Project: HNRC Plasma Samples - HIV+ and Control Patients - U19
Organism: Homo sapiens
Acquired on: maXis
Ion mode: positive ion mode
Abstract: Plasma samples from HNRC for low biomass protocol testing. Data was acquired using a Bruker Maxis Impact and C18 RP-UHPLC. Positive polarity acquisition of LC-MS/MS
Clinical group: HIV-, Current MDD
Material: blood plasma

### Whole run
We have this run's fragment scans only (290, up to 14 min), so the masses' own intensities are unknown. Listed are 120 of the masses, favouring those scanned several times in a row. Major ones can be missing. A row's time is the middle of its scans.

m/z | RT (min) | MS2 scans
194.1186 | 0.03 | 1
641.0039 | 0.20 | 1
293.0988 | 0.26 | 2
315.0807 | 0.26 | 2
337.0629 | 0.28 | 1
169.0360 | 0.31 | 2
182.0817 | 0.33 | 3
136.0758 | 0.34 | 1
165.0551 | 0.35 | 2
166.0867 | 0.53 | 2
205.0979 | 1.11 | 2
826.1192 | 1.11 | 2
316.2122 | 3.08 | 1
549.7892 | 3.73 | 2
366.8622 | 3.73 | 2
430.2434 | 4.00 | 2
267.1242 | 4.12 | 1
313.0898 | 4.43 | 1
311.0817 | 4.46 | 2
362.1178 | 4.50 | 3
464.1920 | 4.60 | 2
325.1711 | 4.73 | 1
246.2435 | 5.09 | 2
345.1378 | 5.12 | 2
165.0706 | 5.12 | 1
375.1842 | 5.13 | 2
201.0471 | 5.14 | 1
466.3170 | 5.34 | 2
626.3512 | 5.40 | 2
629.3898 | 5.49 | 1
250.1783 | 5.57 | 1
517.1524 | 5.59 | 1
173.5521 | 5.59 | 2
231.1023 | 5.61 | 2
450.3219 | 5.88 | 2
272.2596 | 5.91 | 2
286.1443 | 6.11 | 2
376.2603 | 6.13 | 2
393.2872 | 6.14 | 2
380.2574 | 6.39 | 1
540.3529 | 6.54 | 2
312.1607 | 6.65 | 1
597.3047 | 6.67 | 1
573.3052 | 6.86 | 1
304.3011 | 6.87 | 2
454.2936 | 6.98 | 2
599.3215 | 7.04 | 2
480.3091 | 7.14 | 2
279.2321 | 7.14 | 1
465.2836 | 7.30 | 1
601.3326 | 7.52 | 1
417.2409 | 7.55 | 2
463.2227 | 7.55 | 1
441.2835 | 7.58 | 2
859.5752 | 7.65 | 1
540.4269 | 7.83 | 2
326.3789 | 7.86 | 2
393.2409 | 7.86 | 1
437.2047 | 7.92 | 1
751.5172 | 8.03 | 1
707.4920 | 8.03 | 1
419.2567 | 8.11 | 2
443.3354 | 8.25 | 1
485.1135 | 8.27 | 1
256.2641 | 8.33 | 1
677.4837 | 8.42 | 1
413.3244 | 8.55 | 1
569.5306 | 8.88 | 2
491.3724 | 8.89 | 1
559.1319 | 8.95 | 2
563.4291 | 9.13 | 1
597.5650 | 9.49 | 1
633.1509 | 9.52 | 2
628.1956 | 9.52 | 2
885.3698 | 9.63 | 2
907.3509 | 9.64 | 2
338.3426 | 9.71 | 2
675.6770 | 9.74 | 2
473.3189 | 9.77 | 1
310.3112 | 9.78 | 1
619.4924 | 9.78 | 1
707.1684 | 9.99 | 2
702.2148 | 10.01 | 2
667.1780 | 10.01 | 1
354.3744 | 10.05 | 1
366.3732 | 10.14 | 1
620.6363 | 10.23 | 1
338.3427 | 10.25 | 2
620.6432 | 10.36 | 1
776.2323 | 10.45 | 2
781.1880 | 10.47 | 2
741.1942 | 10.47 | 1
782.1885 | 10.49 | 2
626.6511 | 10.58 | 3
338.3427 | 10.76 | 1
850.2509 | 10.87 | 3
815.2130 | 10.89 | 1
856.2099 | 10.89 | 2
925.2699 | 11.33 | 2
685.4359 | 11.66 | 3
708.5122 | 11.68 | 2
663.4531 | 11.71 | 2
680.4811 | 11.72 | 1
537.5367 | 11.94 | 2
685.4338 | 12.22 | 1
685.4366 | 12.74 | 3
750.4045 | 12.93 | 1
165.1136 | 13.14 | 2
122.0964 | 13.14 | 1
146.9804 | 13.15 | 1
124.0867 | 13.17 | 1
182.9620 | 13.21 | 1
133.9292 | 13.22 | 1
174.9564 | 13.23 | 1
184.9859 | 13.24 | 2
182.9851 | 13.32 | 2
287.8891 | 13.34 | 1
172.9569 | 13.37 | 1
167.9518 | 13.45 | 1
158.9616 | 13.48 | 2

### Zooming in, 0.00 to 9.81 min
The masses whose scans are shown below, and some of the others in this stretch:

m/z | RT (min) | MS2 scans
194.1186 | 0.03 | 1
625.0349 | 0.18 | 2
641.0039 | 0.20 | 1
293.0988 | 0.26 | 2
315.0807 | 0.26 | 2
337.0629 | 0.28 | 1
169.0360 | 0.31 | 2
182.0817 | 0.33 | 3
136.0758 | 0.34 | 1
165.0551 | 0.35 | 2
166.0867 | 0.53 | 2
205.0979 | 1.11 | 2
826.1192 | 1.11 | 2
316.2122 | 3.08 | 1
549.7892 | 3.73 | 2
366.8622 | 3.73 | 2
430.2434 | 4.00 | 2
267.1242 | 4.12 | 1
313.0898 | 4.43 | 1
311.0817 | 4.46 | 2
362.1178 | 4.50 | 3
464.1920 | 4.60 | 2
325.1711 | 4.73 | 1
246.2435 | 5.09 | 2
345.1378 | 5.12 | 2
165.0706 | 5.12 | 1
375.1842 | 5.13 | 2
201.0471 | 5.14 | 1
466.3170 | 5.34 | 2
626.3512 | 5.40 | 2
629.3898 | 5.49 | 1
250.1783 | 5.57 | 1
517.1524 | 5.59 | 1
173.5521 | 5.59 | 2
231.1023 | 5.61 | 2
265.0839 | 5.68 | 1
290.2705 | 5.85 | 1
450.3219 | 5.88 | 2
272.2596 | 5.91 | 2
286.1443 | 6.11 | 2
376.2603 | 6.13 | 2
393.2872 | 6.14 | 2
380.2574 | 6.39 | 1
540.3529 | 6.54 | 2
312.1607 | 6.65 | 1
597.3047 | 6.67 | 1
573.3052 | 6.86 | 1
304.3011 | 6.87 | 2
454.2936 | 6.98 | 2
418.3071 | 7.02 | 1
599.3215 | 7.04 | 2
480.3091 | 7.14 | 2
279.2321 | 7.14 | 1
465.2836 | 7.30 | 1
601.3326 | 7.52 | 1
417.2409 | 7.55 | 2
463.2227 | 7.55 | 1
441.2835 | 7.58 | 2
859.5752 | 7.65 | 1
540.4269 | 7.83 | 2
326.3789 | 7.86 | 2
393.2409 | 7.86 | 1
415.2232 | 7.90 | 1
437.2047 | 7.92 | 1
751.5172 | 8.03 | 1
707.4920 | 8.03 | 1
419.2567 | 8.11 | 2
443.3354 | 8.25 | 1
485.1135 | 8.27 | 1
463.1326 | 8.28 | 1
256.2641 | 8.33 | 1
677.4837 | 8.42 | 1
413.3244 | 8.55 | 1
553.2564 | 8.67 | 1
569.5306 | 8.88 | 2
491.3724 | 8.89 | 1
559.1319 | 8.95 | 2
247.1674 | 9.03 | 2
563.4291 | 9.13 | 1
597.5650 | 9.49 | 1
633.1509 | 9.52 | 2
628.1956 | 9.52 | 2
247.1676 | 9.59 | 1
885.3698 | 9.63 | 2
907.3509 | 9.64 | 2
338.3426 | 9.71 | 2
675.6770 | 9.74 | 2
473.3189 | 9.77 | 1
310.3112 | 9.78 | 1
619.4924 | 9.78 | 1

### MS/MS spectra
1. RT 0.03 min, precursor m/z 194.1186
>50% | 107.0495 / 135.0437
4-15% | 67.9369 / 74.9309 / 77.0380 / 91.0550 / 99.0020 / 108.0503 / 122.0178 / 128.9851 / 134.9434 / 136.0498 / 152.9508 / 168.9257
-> Composition C11H16NO2+; not identified further. This scan alone may not settle the call. (p = 0.97).
Peak assignments:
  135.0437 C8H7O2+ loss of C3H9N
  107.0495 C7H7O+ loss of C4H9NO
  91.0550 C7H7+ loss of C4H9NO2
  77.0380 C6H5+ loss of C5H11NO2

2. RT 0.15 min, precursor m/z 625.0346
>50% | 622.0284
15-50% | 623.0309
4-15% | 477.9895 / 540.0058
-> Likely inorganic or metal-containing ion. This scan alone may not settle the call. (p = 0.69)

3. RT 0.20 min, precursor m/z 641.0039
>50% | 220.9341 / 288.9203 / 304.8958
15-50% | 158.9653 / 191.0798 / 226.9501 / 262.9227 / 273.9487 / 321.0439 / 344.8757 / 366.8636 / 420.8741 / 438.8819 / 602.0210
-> Likely inorganic or metal-containing ion. (p = 0.65)

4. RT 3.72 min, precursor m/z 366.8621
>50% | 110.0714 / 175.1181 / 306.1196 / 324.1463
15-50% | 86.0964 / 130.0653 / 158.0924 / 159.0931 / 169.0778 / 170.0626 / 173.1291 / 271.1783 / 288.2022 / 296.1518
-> By mass alone: 158.0924 C6H12N3O2+, 130.0653 C9H8N+, 110.0714 C5H8N3+, 86.0964 C5H12N+. Often a marker: 130.0653 (indole methylene), 110.0714 (histidine immonium), 86.0964 (leucine or isoleucine immonium); isomers are possible.

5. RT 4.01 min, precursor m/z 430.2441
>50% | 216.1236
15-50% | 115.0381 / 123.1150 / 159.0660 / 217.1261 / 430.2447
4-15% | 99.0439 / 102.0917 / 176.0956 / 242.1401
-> [M+H]+ of C21H35NO8, probably COC(=O)CCC(=O)OCCN1C(C)(C)CC(OC(=O)CCC(=O)OC)CC1(C)C. (p = 0.78). Class: Carboxylic acids and derivatives.
Structure candidates for C21H35NO8 [M+H]+, most likely first:
  78% COC(=O)CCC(=O)OCCN1C(C)(C)CC(OC(=O)CCC(=O)OC)CC1(C)C
  22% something else
Peak assignments:
  430.2447 C21H36NO8+ (precursor)
  216.1236 C10H18NO4+
  159.0660 C7H11O4+ from *CCOC(=O)CCC(=O)OC
  115.0381 C5H7O3+ from *C(=O)CCC(=O)OC
  102.0917 C5H12NO+
  99.0439 C5H7O2+

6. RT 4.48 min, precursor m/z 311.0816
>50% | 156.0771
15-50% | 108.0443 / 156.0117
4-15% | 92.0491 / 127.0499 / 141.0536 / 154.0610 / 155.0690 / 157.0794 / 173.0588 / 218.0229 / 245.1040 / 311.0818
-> [M+H]+ of C12H14N4O4S, probably Sulfadimethoxine, COc1cc(NS(=O)(=O)c2ccc(N)cc2)nc(OC)n1. (p = 0.79). Class: Benzene and substituted derivatives.
Structure candidates for C12H14N4O4S [M+H]+, most likely first:
  79% Sulfadimethoxine, COc1cc(NS(=O)(=O)c2ccc(N)cc2)nc(OC)n1
  9% sulphamoprine, COc1cc(OC)nc(NS(=O)(=O)c2ccc(N)cc2)n1
  5% Sulfadoxine, COc1ncnc(NS(=O)(=O)c2ccc(N)cc2)c1OC
  7% something else
Peak assignments:
  311.0818 C12H15N4O4S+ (precursor)
  245.1040 C12H13N4O2+ loss of H2O2S
  218.0229 C6H8N3O4S+ from *S(=O)(=O)Nc1cc(OC)nc(OC)n1
  156.0771 C6H10N3O2+ from *Nc1cc(OC)nc(OC)n1
  156.0117 C6H6NO2S+ from *S(=O)(=O)c1ccc(N)cc1
  154.0610 C6H8N3O2+ from *Nc1cc(OC)nc(OC)n1
  127.0499 C5H7N2O2+ loss of C7H8N2O2S
  108.0443 C6H6NO+
  92.0491 C6H6N+ from *c1ccc(N)cc1

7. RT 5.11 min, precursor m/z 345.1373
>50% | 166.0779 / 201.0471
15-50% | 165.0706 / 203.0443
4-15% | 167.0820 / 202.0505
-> [M+H]+ of C19H21ClN2O2, probably De(carboxymethoxy) cetirizine acetic acid, O=C(O)CN1CCN(C(c2ccccc2)c2ccc(Cl)cc2)CC1. (p = 0.78). Class: Benzene and substituted derivatives.
Structure candidates for C19H21ClN2O2 [M+H]+, most likely first:
  78% De(carboxymethoxy) cetirizine acetic acid, O=C(O)CN1CCN(C(c2ccccc2)c2ccc(Cl)cc2)CC1
  22% something else
Peak assignments:
  201.0471 C13H10Cl+ from *C(c1ccccc1)c1ccc(Cl)cc1
  166.0779 C13H10+•
  165.0706 C13H9+ loss of C6H13ClN2O2

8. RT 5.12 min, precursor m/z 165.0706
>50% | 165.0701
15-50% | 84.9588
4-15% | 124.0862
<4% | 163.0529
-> Composition C13H9+; not identified further. Possibly formed in the source.

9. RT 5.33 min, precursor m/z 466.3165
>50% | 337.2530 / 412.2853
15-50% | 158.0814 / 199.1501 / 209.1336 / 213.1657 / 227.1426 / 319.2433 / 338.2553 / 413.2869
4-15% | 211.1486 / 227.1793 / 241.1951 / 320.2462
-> [M+H]+ of C26H43NO6, probably glycocholic acid, CC(CCC(=O)NCC(=O)O)C1CCC2C3C(O)CC4CC(O)CCC4(C)C3CC(O)C12C. (p = 0.87).
Structure candidates for C26H43NO6 [M+H]+, most likely first:
  87% glycocholic acid, CC(CCC(=O)NCC(=O)O)C1CCC2C3C(O)CC4CC(O)CCC4(C)C3CC(O)C12C
  13% something else
Peak assignments:
  412.2853 C26H38NO3+ loss of 3 H2O
  337.2530 C24H33O+
  319.2433 C24H31+
  241.1951 C18H25+
  227.1793 C17H23+
  227.1426 C16H19O+
  211.1486 C16H19+
  158.0814 C7H12NO3+ from *C(C)CCC(=O)NCC(=O)O

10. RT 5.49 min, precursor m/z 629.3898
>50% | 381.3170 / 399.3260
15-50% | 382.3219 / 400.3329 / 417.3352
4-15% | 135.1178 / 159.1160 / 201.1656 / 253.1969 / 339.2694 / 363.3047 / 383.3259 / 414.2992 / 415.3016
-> C33H57O11+; most likely C33H56O11 as [M+H]+. No structure assigned.

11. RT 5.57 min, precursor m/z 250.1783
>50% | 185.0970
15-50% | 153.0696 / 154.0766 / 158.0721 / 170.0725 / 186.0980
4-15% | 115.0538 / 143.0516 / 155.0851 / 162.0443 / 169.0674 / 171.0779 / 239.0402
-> Ion formula probably C13H25NNaO2+. Another ion of the same compound would help confirm this. Some main peaks are unassigned, so the spectrum may be mixed.

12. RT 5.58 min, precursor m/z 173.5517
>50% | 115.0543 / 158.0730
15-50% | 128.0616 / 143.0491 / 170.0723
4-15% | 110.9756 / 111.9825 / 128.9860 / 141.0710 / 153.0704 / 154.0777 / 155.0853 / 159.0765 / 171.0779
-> No annotation.

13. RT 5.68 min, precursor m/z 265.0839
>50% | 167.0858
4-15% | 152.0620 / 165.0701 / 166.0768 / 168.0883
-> Tentative formulas, best first: C15H14NaO3+ 0.09.

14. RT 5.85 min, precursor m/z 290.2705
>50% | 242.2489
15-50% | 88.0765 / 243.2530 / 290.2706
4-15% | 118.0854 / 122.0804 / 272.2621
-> Tentative formulas, best first: C16H36NO3+ 0.79. Top candidate: [M+H]+ of C16H35NO3. If C16H36NO3+: peaks explained: 242.2489 C15H32NO+, 122.0804 C4H12NO3+, 118.0854 C5H12NO2+, 88.0765 C4H10NO+.

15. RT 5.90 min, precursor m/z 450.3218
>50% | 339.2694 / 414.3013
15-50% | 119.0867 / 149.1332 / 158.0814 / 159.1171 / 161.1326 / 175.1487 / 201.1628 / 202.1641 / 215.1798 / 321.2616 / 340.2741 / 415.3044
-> [M+H]+ of C26H43NO5, probably Glycoursodeoxycholic acid, CC(CCC(=O)NCC(=O)O)C1CCC2C3C(O)CC4CC(O)CCC4(C)C3CCC12C. (p = 0.83). Class: Steroids and steroid derivatives.
Structure candidates for C26H43NO5 [M+H]+, most likely first:
  83% Glycoursodeoxycholic acid, CC(CCC(=O)NCC(=O)O)C1CCC2C3C(O)CC4CC(O)CCC4(C)C3CCC12C
  3% glycodeoxycholic acid, CC(CCC(=O)NCC(=O)O)C1CCC2C3CCC4CC(O)CCC4(C)C3CC(O)C12C
  14% something else
Peak assignments:
  414.3013 C26H40NO3+ loss of 2 H2O
  339.2694 C24H35O+
  215.1798 C16H23+
  175.1487 C13H19+
  161.1326 C12H17+
  159.1171 C12H15+
  158.0814 C7H12NO3+ from *C(C)CCC(=O)NCC(=O)O
  149.1332 C11H17+

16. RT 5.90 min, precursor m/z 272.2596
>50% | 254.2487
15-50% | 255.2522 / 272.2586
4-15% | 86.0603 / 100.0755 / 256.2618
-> C16H34NO2+; most likely C16H33NO2 as [M+H]+. No structure assigned. (p = 0.80).
Structure candidates for C16H33NO2 [M+H]+, most likely first:
  11% CCCCCCCCCCCCN1CCOC(O)C1 (in silico)
  89% something else
Peak assignments:
  272.2586 C16H34NO2+ (precursor)
  254.2487 C16H32NO+ loss of H2O
  100.0755 C5H10NO+ loss of C11H24O
  86.0603 C4H8NO+ loss of C12H26O

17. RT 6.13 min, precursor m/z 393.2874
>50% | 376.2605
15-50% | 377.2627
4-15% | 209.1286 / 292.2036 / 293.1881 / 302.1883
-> [M+NH4]+ of C21H33N3O3; best candidate, uncertain: CC(C)(C)C(=O)Nc1cc(NC(=O)C(C)(C)C)cc(NC(=O)C(C)(C)C)c1. (p = 0.67). Class: Benzene and substituted derivatives.
Structure candidates for C21H33N3O3 [M+NH4]+, most likely first:
  67% CC(C)(C)C(=O)Nc1cc(NC(=O)C(C)(C)C)cc(NC(=O)C(C)(C)C)c1
  5% N-[3,5-bis(2-methylbutanoylamino)phenyl]-2-methylbutanamide, CCC(C)C(=O)Nc1cc(NC(=O)C(C)CC)cc(NC(=O)C(C)CC)c1
  28% something else
Peak assignments:
  376.2605 C21H34N3O3+ loss of NH3
  302.1883 C19H26O3+•
  209.1286 C11H17N2O2+ loss of C10H20N2O

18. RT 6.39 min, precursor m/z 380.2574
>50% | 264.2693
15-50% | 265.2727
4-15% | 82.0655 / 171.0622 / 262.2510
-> Composition C18H39NO5P+; not identified further. This scan alone may not settle the call. Some main peaks are unassigned, so the spectrum may be mixed.

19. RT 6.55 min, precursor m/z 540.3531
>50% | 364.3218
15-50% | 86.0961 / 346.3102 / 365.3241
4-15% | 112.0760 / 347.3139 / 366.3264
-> By mass alone: 112.0760 C6H10NO+, 86.0961 C5H12N+. Often a marker: 86.0961 (leucine or isoleucine immonium); isomers are possible.

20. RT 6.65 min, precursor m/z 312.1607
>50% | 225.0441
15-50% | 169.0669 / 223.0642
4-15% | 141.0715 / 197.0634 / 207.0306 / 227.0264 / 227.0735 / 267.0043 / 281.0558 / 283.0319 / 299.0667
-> Ion formula probably C19H22NO3+. This scan alone may not settle the call.

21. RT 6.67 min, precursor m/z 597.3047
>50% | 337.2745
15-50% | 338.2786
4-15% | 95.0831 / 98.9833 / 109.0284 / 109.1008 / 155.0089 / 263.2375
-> Tentatively the lipid LPI 18:2 (C27H49O12P, [M+H]+). This scan alone may not settle the call. (p = 0.64).
Peak assignments:
  337.2745 C21H37O3+
  263.2375 C18H31O+
  109.1008 C8H13+
  109.0284 C6H5O2+
  98.9833 H4O4P+

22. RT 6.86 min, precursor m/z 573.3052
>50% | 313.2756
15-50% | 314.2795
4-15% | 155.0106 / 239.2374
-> Ion formula probably C25H50O12P+. This scan alone may not settle the call.

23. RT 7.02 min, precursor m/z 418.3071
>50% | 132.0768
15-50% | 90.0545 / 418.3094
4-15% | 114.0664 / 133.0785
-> Tentative formulas, best first: C24H40N3O3+ 0.68. Top candidate: [M+H]+ of C24H39N3O3. If C24H40N3O3+: assigned product ions: 132.0768 C4H10N3O2+, 114.0664 C4H8N3O+, 90.0545 C3H8NO2+.

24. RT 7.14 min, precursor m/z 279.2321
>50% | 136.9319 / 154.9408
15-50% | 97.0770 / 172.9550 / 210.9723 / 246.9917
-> Likely inorganic or metal-containing ion. (p = 0.80)

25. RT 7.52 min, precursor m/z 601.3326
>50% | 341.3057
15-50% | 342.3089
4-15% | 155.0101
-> Probably LPI 18:0, C27H53O12P, as [M+H]+. (p = 0.78).
Peak assignments:
  341.3057 C21H41O3+
  155.0101 C3H8O5P+

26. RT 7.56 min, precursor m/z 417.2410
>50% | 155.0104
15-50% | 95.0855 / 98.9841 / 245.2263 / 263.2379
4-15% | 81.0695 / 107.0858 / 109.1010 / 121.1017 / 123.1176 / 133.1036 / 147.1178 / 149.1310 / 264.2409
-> Ion formula probably C21H38O6P+. (p = 0.64).
Structure candidates for C21H37O6P [M+H]+, most likely first:
  43% CPA(18:2(9Z,12Z)/0:0), CCCCCC=CCC=CCCCCCCCC(=O)OCC1COP(=O)(O)O1
  57% something else
Peak assignments:
  263.2379 C18H31O+ loss of C3H7O5P
  245.2263 C18H29+ loss of C3H9O6P
  155.0104 C3H8O5P+
  147.1178 C11H15+
  123.1176 C9H15+
  121.1017 C9H13+
  109.1010 C8H13+
  107.0858 C8H11+
  98.9841 H4O4P+
  95.0855 C7H11+
  81.0695 C6H9+

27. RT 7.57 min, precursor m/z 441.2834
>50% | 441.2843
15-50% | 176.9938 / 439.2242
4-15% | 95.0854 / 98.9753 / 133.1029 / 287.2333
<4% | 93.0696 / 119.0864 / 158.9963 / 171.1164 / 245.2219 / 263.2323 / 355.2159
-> By mass alone: 171.1164 C13H15+, 95.0854 C7H11+, 93.0696 C7H9+.

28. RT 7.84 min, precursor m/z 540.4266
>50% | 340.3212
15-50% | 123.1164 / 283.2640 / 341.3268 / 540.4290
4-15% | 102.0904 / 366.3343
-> C31H58NO6+; most likely C31H57NO6 as [M+H]+. No structure assigned. (p = 0.81). Class: Fatty Acyls.
Structure candidates for C31H57NO6 [M+H]+, most likely first:
  23% CCCCCCCCCCCCCCCC(=O)OCCN1C(C)(C)CC(OC(=O)CCC(=O)O)CC1(C)C (in silico)
  77% something else
Peak assignments:
  540.4290 C31H58NO6+ (precursor)
  340.3212 C21H42NO2+
  283.2640 C18H35O2+
  123.1164 C9H15+
  102.0904 C5H12NO+

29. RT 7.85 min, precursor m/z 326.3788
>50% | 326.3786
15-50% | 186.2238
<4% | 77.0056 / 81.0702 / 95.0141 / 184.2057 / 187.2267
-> Composition C22H48N+; not identified further. This scan alone may not settle the call.

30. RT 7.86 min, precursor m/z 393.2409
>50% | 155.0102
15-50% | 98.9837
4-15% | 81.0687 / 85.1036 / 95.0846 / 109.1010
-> Composition C19H38O6P+; not identified further. (p = 0.99). Class: Glycerophospholipids.
Peak assignments:
  155.0102 C3H8O5P+
  109.1010 C8H13+
  98.9837 H4O4P+
  95.0846 C7H11+

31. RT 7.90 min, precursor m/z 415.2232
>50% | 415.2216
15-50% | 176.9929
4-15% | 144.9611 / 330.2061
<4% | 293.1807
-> [M+Na]+ of C19H37O6P; a weak lead is CPA(16:0/0:0), CCCCCCCCCCCCCCCC(=O)OCC1COP(=O)(O)O1 or something close to it. (p = 0.66). Class: Glycerophospholipids.
Peak assignments:
  415.2216 C19H37NaO6P+ (precursor)
  176.9929 C3H7NaO5P+

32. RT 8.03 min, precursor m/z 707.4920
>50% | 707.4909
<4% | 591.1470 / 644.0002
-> Ion formula probably C35H72NaO12+. Another ion of the same compound would help confirm this.

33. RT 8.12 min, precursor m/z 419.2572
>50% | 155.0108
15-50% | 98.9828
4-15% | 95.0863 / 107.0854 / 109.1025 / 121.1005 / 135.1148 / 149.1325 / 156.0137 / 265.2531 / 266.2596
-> Composition C21H40O6P+; not identified further. (p = 0.95). Class: Glycerophospholipids.
Peak assignments:
  265.2531 C18H33O+ loss of C3H7O5P
  155.0108 C3H8O5P+
  149.1325 C11H17+
  121.1005 C9H13+
  107.0854 C8H11+
  95.0863 C7H11+

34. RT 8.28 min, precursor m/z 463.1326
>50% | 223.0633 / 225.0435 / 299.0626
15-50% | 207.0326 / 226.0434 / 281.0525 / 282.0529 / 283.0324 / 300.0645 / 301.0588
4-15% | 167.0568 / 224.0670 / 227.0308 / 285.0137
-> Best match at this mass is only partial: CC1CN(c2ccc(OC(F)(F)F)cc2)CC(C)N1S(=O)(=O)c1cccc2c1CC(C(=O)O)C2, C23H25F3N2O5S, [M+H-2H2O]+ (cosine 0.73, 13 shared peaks).

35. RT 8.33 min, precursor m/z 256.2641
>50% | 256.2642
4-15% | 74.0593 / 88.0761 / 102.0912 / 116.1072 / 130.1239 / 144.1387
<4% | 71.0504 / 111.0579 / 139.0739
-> [M+H]+ of C16H33NO; probably amylamine-C11:0, CCCCCCCCCCC(=O)NCCCCC or a near isomer. (p = 0.72). Class: Fatty Acyls.
Peak assignments:
  256.2642 C16H34NO+ (precursor)
  144.1387 C8H18NO+ loss of C8H16
  116.1072 C6H14NO+ loss of C10H20
  102.0912 C5H12NO+ loss of C11H22
  88.0761 C4H10NO+ loss of C12H24
  74.0593 C3H8NO+ loss of C13H26

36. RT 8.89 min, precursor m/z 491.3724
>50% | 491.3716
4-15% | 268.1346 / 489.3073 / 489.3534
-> Ion formula probably C28H52NaO5+. This scan alone may not settle the call.

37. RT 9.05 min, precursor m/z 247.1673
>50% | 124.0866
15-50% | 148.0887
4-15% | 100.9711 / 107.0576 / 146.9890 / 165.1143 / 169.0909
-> Composition C12H19N6+; not identified further. This scan alone may not settle the call. (p = 0.97).
Peak assignments:
  165.1143 C8H13N4+ loss of C4H6N2
  124.0866 C6H10N3+ loss of C6H9N3

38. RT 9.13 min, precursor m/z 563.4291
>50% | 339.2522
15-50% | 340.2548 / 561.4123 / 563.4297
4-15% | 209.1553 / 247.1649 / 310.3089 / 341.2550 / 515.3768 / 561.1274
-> C32H60NaO6+; most likely C32H60O6 as [M+Na]+. No structure assigned. This scan alone may not settle the call. (p = 0.72)

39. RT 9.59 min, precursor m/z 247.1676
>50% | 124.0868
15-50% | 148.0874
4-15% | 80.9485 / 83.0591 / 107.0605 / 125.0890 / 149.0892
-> Ion formula probably C12H19N6+. (p = 0.74).
Peak assignments:
  148.0874 C8H10N3+ loss of C4H9N3
  124.0868 C6H10N3+ loss of C6H9N3
  107.0605 C6H7N2+ loss of C6H12N4

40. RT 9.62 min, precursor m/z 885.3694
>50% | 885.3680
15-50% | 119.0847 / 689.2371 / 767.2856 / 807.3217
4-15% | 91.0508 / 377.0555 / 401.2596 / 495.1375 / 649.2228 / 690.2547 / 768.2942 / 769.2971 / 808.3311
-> [M+H]+ of C53H58O8P2; best candidate, uncertain: CC(C)(c1ccccc1)c1ccc(OP2(=O)OCC3(CO2)COP(=O)(Oc2ccc(C(C)(C)c4ccccc4)cc2C(C)(C)c2ccccc2)OC3)c(C(C)(C)c2ccccc2)c1. (p = 0.53).
Structure candidates for C53H58O8P2 [M+H]+, most likely first:
  53% CC(C)(c1ccccc1)c1ccc(OP2(=O)OCC3(CO2)COP(=O)(Oc2ccc(C(C)(C)c4ccccc4)cc2C(C)(C)c2ccccc2)OC3)c(C(C)(C)c2ccccc2)c1
  47% something else
Peak assignments:
  885.3680 C53H59O8P2+ (precursor)
  808.3311 C47H54O8P2+•
  807.3217 C47H53O8P2+ loss of C6H6
  769.2971 C51H47O3P2+
  767.2856 C51H45O3P2+
  690.2547 C45H39O5P+•
  377.0555 C14H19O8P2+
  119.0847 C9H11+

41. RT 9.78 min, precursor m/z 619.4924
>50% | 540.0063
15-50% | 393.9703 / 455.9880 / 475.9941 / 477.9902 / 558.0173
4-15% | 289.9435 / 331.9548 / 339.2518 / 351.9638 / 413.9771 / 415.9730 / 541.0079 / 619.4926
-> Ion formula probably C36H68NaO6+. Another ion of the same compound would help confirm this. Some main peaks are unassigned, so the spectrum may be mixed.

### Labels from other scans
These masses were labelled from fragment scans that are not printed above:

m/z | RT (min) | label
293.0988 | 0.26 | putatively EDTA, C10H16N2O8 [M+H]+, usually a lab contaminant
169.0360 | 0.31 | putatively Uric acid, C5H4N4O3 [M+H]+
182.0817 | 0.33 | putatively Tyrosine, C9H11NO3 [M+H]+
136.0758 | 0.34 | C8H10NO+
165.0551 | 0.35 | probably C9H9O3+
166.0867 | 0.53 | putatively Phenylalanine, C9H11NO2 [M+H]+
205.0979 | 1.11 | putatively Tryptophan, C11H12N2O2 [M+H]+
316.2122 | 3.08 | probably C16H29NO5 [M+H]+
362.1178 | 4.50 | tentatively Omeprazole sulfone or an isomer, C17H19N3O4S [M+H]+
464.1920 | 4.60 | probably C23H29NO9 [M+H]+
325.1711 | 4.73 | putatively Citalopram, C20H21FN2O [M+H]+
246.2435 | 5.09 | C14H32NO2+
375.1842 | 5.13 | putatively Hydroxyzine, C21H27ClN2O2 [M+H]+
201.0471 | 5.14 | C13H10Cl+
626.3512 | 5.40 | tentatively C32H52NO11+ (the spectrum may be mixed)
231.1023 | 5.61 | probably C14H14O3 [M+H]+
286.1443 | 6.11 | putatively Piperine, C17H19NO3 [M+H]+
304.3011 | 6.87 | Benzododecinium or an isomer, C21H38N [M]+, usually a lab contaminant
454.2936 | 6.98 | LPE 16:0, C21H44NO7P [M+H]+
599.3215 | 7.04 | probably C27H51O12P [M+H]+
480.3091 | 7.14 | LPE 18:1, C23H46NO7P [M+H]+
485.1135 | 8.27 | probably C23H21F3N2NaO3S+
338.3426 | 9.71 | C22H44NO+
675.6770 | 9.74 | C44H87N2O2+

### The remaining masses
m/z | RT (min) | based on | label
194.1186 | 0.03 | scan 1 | probably C11H16NO2+
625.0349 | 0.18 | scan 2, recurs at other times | probably an inorganic or metal-containing ion (perhaps background, or a peak's tail)
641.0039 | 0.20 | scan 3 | probably an inorganic or metal-containing ion
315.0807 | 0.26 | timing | probably [M+Na]+ of the molecule that gives 293.0988 (putatively EDTA), usually a lab contaminant
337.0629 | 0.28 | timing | probably [M+2Na-H]+ of the molecule that gives 293.0988 (putatively EDTA), usually a lab contaminant
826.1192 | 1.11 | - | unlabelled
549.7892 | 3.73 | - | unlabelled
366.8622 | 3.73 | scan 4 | unlabelled
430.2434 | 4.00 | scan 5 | likely COC(=O)CCC(=O)OCCN1C(C)(C)CC(OC(=O)CCC(=O)OC)CC1(C)C, C21H35NO8 [M+H]+, usually a lab contaminant
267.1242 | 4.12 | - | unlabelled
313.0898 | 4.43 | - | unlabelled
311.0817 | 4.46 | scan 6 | likely Sulfadimethoxine, C12H14N4O4S [M+H]+, often an added standard
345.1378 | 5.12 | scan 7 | likely De(carboxymethoxy) cetirizine acetic acid, C19H21ClN2O2 [M+H]+
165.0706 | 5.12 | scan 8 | probably C13H9+
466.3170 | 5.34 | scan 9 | likely glycocholic acid, C26H43NO6 [M+H]+
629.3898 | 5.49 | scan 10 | probably C33H56O11 [M+H]+
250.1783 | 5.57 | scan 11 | tentatively C13H25NNaO2+ (the spectrum may be mixed)
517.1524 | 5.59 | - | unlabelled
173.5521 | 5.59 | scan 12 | unlabelled
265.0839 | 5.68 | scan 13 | unlabelled
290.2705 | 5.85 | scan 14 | unlabelled
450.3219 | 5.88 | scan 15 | likely Glycoursodeoxycholic acid, C26H43NO5 [M+H]+
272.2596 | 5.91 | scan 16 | probably C16H33NO2 [M+H]+
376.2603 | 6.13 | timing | probably [M+H]+ of the molecule that gives 393.2872 (C21H33N3O3), usually a lab contaminant
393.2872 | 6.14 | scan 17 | tentatively CC(C)(C)C(=O)Nc1cc(NC(=O)C(C)(C)C)cc(NC(=O)C(C)(C)C)c1, C21H33N3O3 [M+NH4]+, usually a lab contaminant
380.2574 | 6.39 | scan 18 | probably C18H39NO5P+ (the spectrum may be mixed)
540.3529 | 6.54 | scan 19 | unlabelled
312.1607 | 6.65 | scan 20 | tentatively C19H22NO3+
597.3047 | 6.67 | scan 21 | tentatively LPI 18:2, C27H49O12P [M+H]+
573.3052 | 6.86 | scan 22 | tentatively C25H50O12P+
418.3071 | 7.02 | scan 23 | unlabelled
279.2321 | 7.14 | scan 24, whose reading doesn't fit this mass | unlabelled
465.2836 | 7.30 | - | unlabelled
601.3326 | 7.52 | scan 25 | likely LPI 18:0, C27H53O12P [M+H]+
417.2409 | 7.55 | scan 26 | tentatively C21H38O6P+
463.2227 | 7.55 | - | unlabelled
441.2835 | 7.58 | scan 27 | unlabelled
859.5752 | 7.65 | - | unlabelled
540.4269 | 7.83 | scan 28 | probably C31H57NO6 [M+H]+
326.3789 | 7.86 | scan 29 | probably C22H48N+
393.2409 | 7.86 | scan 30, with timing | probably [M+H]+ of the molecule that gives 415.2232 (tentatively CPA(16:0/0:0) or an isomer)
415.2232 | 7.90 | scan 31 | tentatively CPA(16:0/0:0) or an isomer, C19H37O6P [M+Na]+
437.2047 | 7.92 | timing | probably [M+2Na-H]+ of the molecule that gives 415.2232 (tentatively CPA(16:0/0:0) or an isomer)
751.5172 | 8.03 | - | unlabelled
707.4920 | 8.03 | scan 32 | tentatively C35H72NaO12+
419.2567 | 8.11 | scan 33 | C21H40O6P+
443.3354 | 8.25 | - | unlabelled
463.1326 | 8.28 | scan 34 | unlabelled
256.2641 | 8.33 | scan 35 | likely amylamine-C11:0 or an isomer, C16H33NO [M+H]+
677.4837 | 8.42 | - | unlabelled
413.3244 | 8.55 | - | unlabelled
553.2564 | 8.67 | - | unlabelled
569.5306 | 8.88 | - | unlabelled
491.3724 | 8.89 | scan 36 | tentatively C28H52NaO5+
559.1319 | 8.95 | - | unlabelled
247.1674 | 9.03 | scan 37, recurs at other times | probably C12H19N6+ (perhaps background, or a peak's tail)
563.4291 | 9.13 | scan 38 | probably C32H60O6 [M+Na]+
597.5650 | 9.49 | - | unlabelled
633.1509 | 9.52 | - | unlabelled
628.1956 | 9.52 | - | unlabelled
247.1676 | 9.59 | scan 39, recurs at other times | tentatively C12H19N6+ (perhaps background, or a peak's tail)
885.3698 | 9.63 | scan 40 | tentatively CC(C)(c1ccccc1)c1ccc(OP2(=O)OCC3(CO2)COP(=O)(Oc2ccc(C(C)(C)c4ccccc4)cc2C(C)(C)c2ccccc2)OC3)c(C(C)(C)c2ccccc2)c1, C53H58O8P2 [M+H]+, usually a lab contaminant
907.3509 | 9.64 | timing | probably [M+Na]+ of the molecule that gives 885.3698 (C53H58O8P2), usually a lab contaminant
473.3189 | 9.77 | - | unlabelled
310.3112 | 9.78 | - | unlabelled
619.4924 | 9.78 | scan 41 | tentatively C36H68NaO6+ (the spectrum may be mixed)

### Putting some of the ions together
- At 0.26 min, 3 masses probably come from one molecule, putatively EDTA (C10H16N2O8), usually a lab contaminant: 293.0988 [M+H]+, 315.0807 [M+Na]+ and 337.0629 [M+2Na-H]+.
- At 6.14 min, 2 masses probably come from one molecule, tentatively CC(C)(C)C(=O)Nc1cc(NC(=O)C(C)(C)C)cc(NC(=O)C(C)(C)C)c1 (C21H33N3O3), usually a lab contaminant: 393.2872 [M+NH4]+ and 376.2603 [M+H]+.
- At 7.90 min, 3 masses probably come from one molecule, tentatively CPA(16:0/0:0) or an isomer (C19H37O6P): 415.2232 [M+Na]+, 393.2409 [M+H]+ and 437.2047 [M+2Na-H]+.
- At 9.63 min, 2 masses probably come from one molecule, tentatively CC(C)(c1ccccc1)c1ccc(OP2(=O)OCC3(CO2)COP(=O)(Oc2ccc(C(C)(C)c4ccccc4)cc2C(C)(C)c2ccccc2)OC3)c(C(C)(C)c2ccccc2)c1 (C53H58O8P2), usually a lab contaminant: 885.3698 [M+H]+ and 907.3509 [M+Na]+.